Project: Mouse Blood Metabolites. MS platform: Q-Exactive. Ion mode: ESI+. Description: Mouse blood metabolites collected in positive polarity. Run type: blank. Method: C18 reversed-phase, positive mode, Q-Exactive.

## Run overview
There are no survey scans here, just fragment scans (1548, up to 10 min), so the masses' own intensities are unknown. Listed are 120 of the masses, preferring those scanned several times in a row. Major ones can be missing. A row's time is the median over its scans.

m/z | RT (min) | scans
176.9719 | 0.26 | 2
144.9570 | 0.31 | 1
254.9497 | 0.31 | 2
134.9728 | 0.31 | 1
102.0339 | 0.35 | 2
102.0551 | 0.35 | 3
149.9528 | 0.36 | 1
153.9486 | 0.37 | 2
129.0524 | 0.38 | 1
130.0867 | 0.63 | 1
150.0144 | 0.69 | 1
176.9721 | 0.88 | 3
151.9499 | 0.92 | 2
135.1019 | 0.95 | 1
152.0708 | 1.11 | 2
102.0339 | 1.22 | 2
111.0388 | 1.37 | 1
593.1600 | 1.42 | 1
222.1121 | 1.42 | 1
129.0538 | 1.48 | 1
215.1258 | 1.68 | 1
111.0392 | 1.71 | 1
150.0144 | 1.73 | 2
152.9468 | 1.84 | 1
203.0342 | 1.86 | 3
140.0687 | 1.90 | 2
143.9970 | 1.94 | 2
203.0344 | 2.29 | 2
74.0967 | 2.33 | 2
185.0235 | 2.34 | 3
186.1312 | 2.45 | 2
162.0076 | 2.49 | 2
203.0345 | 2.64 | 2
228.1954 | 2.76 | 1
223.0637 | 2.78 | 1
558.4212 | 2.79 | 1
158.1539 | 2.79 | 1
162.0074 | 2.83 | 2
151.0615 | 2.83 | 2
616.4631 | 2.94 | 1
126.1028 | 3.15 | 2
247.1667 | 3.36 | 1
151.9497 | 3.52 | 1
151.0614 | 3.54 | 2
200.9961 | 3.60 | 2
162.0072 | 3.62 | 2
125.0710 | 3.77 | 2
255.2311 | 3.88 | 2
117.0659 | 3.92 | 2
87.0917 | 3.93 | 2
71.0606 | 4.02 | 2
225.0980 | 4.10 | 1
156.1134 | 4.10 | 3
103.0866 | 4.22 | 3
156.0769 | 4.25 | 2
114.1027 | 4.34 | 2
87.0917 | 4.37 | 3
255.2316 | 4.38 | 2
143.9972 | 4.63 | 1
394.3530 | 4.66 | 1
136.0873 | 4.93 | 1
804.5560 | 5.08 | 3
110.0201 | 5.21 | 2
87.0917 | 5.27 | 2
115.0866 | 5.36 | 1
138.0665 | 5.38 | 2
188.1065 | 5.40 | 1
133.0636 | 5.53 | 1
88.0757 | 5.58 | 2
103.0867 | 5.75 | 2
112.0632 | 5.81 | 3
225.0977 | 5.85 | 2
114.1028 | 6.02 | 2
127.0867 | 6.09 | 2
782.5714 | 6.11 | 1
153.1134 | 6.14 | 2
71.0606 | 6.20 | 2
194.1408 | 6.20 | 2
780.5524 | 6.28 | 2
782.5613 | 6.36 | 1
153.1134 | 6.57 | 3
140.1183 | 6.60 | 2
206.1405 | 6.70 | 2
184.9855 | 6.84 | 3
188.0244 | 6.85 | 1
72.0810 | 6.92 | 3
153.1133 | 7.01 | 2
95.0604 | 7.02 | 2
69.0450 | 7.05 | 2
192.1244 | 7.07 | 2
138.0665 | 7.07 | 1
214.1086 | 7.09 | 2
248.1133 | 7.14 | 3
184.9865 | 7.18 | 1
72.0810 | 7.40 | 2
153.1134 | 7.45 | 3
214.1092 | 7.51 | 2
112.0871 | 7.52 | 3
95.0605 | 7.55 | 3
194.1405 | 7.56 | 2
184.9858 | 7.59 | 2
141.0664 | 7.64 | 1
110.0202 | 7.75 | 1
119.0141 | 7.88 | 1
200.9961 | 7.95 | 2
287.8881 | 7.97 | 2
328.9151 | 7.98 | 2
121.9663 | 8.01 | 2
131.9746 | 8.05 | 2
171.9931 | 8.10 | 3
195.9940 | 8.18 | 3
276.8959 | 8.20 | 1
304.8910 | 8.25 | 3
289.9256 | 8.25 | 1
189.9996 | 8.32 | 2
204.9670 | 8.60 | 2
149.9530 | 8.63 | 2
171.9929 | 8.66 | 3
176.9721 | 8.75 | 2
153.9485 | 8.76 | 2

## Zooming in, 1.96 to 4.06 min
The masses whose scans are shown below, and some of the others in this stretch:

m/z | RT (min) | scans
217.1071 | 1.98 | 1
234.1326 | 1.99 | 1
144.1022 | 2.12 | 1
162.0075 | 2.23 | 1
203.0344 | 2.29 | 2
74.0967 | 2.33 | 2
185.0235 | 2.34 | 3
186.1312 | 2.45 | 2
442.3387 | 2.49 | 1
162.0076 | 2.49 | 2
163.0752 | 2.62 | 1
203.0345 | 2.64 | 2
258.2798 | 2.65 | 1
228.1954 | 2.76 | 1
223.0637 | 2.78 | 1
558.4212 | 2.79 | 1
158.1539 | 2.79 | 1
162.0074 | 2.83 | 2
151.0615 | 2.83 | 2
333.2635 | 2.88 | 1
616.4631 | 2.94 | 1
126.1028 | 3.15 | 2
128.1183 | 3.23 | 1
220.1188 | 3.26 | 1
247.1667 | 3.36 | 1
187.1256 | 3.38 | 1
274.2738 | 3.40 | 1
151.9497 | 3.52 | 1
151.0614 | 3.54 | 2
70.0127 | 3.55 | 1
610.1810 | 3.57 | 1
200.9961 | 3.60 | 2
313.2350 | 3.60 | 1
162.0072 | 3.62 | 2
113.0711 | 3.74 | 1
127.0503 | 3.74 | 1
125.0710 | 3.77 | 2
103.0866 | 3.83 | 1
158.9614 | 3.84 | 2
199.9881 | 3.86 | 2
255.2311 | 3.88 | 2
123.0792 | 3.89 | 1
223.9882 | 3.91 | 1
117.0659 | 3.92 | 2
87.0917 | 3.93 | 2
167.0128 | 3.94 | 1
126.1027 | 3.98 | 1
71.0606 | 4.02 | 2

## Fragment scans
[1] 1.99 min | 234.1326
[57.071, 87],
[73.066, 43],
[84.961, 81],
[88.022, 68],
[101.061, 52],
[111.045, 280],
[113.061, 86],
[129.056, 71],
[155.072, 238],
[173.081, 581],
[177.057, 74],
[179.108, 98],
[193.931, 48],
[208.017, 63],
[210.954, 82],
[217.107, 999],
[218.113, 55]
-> [M+NH4]+ of C10H16O5, probably Lactone G (AA-DEG), O=C1CCCCC(=O)OCCOCCO1.
Structure candidates for C10H16O5 [M+NH4]+, most likely first: Lactone G (AA-DEG), O=C1CCCCC(=O)OCCOCCO1: 0.82; other: 0.18
Fragment ions: 217.107 C10H17O5+; 173.081 C8H13O4+; 155.072 C8H11O3+; 129.056 C6H9O3+; 113.061 C6H9O2+; 111.045 C6H7O2+; 101.061 C5H9O2+; 73.066 C4H9O+; 57.071 C4H9+

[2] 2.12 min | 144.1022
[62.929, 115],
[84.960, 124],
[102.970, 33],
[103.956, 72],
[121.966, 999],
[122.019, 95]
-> Best ion formula, uncertain: C7H14NO2+. Some main peaks are unassigned, so the spectrum may be mixed.

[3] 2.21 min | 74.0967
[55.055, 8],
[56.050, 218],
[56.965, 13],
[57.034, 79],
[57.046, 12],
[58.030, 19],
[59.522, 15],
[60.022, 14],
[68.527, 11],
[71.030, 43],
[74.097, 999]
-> Best ion formula, uncertain: C4H12N+. A better scan would help confirm this.

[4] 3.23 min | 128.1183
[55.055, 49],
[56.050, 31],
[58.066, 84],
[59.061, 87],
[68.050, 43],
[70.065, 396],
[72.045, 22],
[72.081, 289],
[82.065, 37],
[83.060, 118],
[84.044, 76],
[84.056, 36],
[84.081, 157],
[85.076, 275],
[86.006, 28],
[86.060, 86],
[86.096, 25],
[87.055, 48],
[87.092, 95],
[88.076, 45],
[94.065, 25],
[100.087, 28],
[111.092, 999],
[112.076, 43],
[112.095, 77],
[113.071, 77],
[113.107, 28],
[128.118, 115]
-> Composition C6H14N3+; not identified further. A better scan would help confirm this.
Fragment ions: 128.118 precursor; 111.092 C6H11N2+; 87.092 C4H11N2+; 85.076 C4H9N2+; 84.081 C5H10N+; 83.060 C4H7N2+; 72.081 C4H10N+; 70.065 C4H8N+; 68.050 C4H6N+; 59.061 C2H7N2+; 58.066 C3H8N+; 55.055 C4H7+

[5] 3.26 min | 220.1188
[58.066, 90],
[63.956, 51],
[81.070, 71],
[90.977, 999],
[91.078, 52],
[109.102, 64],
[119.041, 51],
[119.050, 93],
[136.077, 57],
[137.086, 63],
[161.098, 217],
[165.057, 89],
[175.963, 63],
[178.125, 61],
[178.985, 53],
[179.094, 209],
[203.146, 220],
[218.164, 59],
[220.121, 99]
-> Best ion formula, uncertain: C10H14N5O+. Another ion of the same compound would help confirm this.

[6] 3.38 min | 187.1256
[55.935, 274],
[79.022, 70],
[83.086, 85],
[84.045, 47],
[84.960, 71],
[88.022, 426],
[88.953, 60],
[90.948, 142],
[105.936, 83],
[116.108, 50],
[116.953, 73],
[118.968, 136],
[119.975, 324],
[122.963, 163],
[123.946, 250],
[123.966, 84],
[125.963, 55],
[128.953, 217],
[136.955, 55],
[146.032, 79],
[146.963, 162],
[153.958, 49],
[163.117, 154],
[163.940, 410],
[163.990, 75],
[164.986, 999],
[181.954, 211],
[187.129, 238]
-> Best ion formula, uncertain: C9H19N2S+. This spectrum alone may not be enough to confirm it. Some main peaks are unassigned, so the spectrum may be mixed.

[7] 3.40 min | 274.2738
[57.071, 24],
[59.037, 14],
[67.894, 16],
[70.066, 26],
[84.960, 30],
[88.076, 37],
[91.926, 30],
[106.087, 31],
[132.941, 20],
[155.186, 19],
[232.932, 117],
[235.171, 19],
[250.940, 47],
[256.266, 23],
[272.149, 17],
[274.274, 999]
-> Best ion formula, uncertain: C16H36NO2+.

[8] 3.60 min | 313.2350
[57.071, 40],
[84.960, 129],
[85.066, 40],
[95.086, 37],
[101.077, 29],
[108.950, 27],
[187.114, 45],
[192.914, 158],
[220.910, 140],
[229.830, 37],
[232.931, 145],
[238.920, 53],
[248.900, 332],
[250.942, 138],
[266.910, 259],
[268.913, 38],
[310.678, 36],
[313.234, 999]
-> Composition C16H34NaO4+; not identified further. Another ion of the same compound would help confirm this. Some main peaks are unassigned, so the spectrum may be mixed.

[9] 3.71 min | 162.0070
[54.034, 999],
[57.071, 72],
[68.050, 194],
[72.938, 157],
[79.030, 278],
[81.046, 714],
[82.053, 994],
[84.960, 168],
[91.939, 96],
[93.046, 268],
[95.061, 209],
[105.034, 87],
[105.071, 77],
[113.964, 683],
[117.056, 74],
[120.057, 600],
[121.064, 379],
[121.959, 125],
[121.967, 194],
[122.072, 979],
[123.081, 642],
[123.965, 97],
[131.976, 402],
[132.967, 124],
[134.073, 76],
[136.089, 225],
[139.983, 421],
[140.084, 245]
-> Reads as inorganic or metal-containing ion. A better scan would help confirm this.

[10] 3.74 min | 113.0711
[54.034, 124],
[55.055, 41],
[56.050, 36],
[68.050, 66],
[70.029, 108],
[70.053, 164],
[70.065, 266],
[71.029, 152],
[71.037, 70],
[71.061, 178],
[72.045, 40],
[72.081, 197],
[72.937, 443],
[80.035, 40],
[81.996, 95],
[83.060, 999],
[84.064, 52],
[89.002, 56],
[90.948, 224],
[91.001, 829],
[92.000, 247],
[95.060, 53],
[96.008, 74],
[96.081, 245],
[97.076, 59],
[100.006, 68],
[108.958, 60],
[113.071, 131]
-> Ion C5H9N2O+, likely [M+H]+ of C5H8N2O; structure open.

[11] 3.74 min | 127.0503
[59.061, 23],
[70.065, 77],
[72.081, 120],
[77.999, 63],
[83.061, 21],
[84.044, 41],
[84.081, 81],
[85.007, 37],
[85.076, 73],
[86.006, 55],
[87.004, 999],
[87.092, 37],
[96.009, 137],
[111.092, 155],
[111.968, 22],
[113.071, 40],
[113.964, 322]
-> Best ion formula, uncertain: C5H7N2O2+. This spectrum alone may not be enough to confirm it. Some main peaks are unassigned, so the spectrum may be mixed.

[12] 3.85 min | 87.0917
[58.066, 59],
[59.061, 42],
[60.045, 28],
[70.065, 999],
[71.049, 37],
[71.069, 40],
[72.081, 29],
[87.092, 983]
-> [M+H]+ of C4H10N2; best candidate, uncertain: Piperazine, C1CNCCN1.
Structure candidates for C4H10N2 [M+H]+, most likely first: Piperazine, C1CNCCN1: 0.70; pyrrolidin-3-amine, NC1CCNC1: 0.04; other: 0.26
Fragment ions: 87.092 precursor; 70.065 C4H8N+; 59.061 C2H7N2+; 58.066 C3H8N+

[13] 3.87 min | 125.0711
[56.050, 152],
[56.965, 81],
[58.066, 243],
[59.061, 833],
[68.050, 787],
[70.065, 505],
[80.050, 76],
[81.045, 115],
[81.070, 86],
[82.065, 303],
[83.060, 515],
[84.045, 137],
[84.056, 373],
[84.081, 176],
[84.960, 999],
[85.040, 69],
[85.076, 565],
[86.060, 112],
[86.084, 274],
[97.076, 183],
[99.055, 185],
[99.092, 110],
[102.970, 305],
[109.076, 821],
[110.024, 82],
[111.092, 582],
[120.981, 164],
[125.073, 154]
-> Best ion formula, uncertain: C6H9N2O+. Another ion of the same compound would help confirm this.
Fragment ions: 125.073 precursor; 99.055 C4H7N2O+; 97.076 C5H9N2+; 86.060 C4H8NO+; 85.040 C3H5N2O+; 84.045 C4H6NO+; 83.060 C4H7N2+; 82.065 C5H8N+; 81.045 C4H5N2+; 80.050 C5H6N+; 70.065 C4H8N+; 68.050 C4H6N+; 59.061 C2H7N2+; 58.066 C3H8N+; 56.050 C3H6N+

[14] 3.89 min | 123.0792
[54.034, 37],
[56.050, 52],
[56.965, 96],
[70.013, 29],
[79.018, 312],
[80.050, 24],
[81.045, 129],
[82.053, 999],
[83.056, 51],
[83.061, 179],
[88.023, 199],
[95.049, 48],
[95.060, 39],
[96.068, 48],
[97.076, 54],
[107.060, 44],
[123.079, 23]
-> Best ion formula, uncertain: C8H11O+. A better scan would help confirm this. Some main peaks are unassigned, so the spectrum may be mixed.

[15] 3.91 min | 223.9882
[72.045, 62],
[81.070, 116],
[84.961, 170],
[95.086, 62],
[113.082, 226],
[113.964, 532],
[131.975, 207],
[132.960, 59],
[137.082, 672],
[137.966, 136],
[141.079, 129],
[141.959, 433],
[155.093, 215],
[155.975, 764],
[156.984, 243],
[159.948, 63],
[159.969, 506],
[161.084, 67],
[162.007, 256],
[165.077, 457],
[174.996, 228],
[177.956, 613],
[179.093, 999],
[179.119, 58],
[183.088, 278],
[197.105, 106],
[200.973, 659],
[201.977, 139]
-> Reads as inorganic or metal-containing ion. A better scan would help confirm this.

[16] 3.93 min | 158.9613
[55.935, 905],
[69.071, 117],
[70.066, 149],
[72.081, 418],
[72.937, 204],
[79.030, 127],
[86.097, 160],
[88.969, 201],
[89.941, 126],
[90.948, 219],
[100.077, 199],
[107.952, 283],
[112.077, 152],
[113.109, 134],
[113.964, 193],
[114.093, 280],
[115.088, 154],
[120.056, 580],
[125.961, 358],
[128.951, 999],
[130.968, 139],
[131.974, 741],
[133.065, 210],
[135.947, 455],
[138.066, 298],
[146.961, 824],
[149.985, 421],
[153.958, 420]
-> Reads as salt cluster ion.

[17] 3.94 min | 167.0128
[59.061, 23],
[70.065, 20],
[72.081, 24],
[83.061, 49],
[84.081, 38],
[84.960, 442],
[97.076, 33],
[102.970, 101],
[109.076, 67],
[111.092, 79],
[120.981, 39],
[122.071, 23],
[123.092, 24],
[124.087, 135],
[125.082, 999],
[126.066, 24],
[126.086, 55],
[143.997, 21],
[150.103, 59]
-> Probably not a sample metabolite as such: calcium adduct ion, CaC5H7N2O2+. A better scan would help confirm this.

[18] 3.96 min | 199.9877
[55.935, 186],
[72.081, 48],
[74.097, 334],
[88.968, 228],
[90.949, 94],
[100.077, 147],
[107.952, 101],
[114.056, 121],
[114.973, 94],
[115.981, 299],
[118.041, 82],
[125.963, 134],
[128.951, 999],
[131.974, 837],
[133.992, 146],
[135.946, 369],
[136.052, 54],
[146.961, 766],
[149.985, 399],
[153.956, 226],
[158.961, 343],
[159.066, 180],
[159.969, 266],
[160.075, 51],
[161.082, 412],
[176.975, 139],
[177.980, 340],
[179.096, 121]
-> Reads as inorganic or metal-containing ion.

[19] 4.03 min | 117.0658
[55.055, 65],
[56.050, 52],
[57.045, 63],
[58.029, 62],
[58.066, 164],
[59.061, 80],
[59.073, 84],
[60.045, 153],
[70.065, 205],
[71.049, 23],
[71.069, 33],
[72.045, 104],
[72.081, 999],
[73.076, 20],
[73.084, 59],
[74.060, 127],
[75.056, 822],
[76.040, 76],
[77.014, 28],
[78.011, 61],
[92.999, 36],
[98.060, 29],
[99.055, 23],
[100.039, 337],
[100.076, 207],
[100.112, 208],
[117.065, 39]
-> Ion C4H9N2O2+, likely [M+H]+ of C4H8N2O2; structure open.
Fragment ions: 117.065 precursor; 100.039 C4H6NO2+; 76.040 C2H6NO2+; 75.056 C2H7N2O+; 74.060 C3H8NO+; 72.045 C3H6NO+; 60.045 C2H6NO+; 59.061 C2H7N2+; 58.066 C3H8N+; 58.029 C2H4NO+; 57.045 C2H5N2+; 56.050 C3H6N+

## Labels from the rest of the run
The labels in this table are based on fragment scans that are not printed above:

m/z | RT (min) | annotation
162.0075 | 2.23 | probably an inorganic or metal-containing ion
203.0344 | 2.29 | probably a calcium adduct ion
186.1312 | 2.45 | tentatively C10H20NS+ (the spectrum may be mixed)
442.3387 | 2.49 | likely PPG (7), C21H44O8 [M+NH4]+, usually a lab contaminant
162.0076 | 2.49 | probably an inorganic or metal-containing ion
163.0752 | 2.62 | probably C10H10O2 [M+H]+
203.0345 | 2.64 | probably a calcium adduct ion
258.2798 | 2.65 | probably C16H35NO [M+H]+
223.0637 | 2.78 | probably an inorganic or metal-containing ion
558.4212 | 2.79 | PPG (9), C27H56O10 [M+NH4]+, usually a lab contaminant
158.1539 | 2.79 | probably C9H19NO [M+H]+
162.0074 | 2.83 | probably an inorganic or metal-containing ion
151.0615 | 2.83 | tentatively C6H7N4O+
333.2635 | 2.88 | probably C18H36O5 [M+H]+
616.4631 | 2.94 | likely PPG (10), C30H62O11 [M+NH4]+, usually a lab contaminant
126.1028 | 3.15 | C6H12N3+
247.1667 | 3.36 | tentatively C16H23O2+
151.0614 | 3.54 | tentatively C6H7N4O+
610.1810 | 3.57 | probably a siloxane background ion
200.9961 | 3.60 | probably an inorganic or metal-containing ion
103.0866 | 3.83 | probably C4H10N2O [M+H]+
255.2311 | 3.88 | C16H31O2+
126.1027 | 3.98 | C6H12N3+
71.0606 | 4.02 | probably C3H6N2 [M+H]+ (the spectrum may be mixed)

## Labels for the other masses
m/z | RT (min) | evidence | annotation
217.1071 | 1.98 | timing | probably [M+H]+ of the molecule that gives 234.1326 (likely Lactone G (AA-DEG)), usually a lab contaminant
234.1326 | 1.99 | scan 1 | likely Lactone G (AA-DEG), C10H16O5 [M+NH4]+, usually a lab contaminant
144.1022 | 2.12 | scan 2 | tentatively C7H14NO2+ (the spectrum may be mixed)
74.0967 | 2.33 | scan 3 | tentatively C4H12N+
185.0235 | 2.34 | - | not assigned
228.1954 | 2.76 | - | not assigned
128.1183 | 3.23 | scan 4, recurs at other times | probably C6H14N3+ (perhaps background, or a peak's tail)
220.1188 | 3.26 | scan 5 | tentatively C10H14N5O+
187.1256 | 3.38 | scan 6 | tentatively C9H19N2S+ (the spectrum may be mixed)
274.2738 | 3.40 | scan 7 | tentatively C16H36NO2+
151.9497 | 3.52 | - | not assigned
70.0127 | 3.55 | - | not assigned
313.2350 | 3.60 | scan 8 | probably C16H34NaO4+ (the spectrum may be mixed)
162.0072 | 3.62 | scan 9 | probably an inorganic or metal-containing ion
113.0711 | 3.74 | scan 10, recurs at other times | probably C5H8N2O [M+H]+ (perhaps background, or a peak's tail)
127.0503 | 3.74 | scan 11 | tentatively C5H7N2O2+ (the spectrum may be mixed)
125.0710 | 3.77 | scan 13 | tentatively C6H9N2O+
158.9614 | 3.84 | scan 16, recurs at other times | probably a salt cluster ion (perhaps background, or a peak's tail)
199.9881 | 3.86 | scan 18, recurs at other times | probably an inorganic or metal-containing ion (perhaps background, or a peak's tail)
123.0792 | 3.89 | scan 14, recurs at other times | tentatively C8H11O+ (the spectrum may be mixed) (perhaps background, or a peak's tail)
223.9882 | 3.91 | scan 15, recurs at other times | probably an inorganic or metal-containing ion (perhaps background, or a peak's tail)
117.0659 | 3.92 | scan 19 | probably C4H8N2O2 [M+H]+
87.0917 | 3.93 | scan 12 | tentatively Piperazine, C4H10N2 [M+H]+
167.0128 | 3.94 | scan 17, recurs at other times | probably a calcium adduct ion (perhaps background, or a peak's tail)

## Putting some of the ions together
- At 1.99 min, 2 masses probably come from one molecule, likely Lactone G (AA-DEG) (C10H16O5), usually a lab contaminant: 234.1326 [M+NH4]+ and 217.1071 [M+H]+.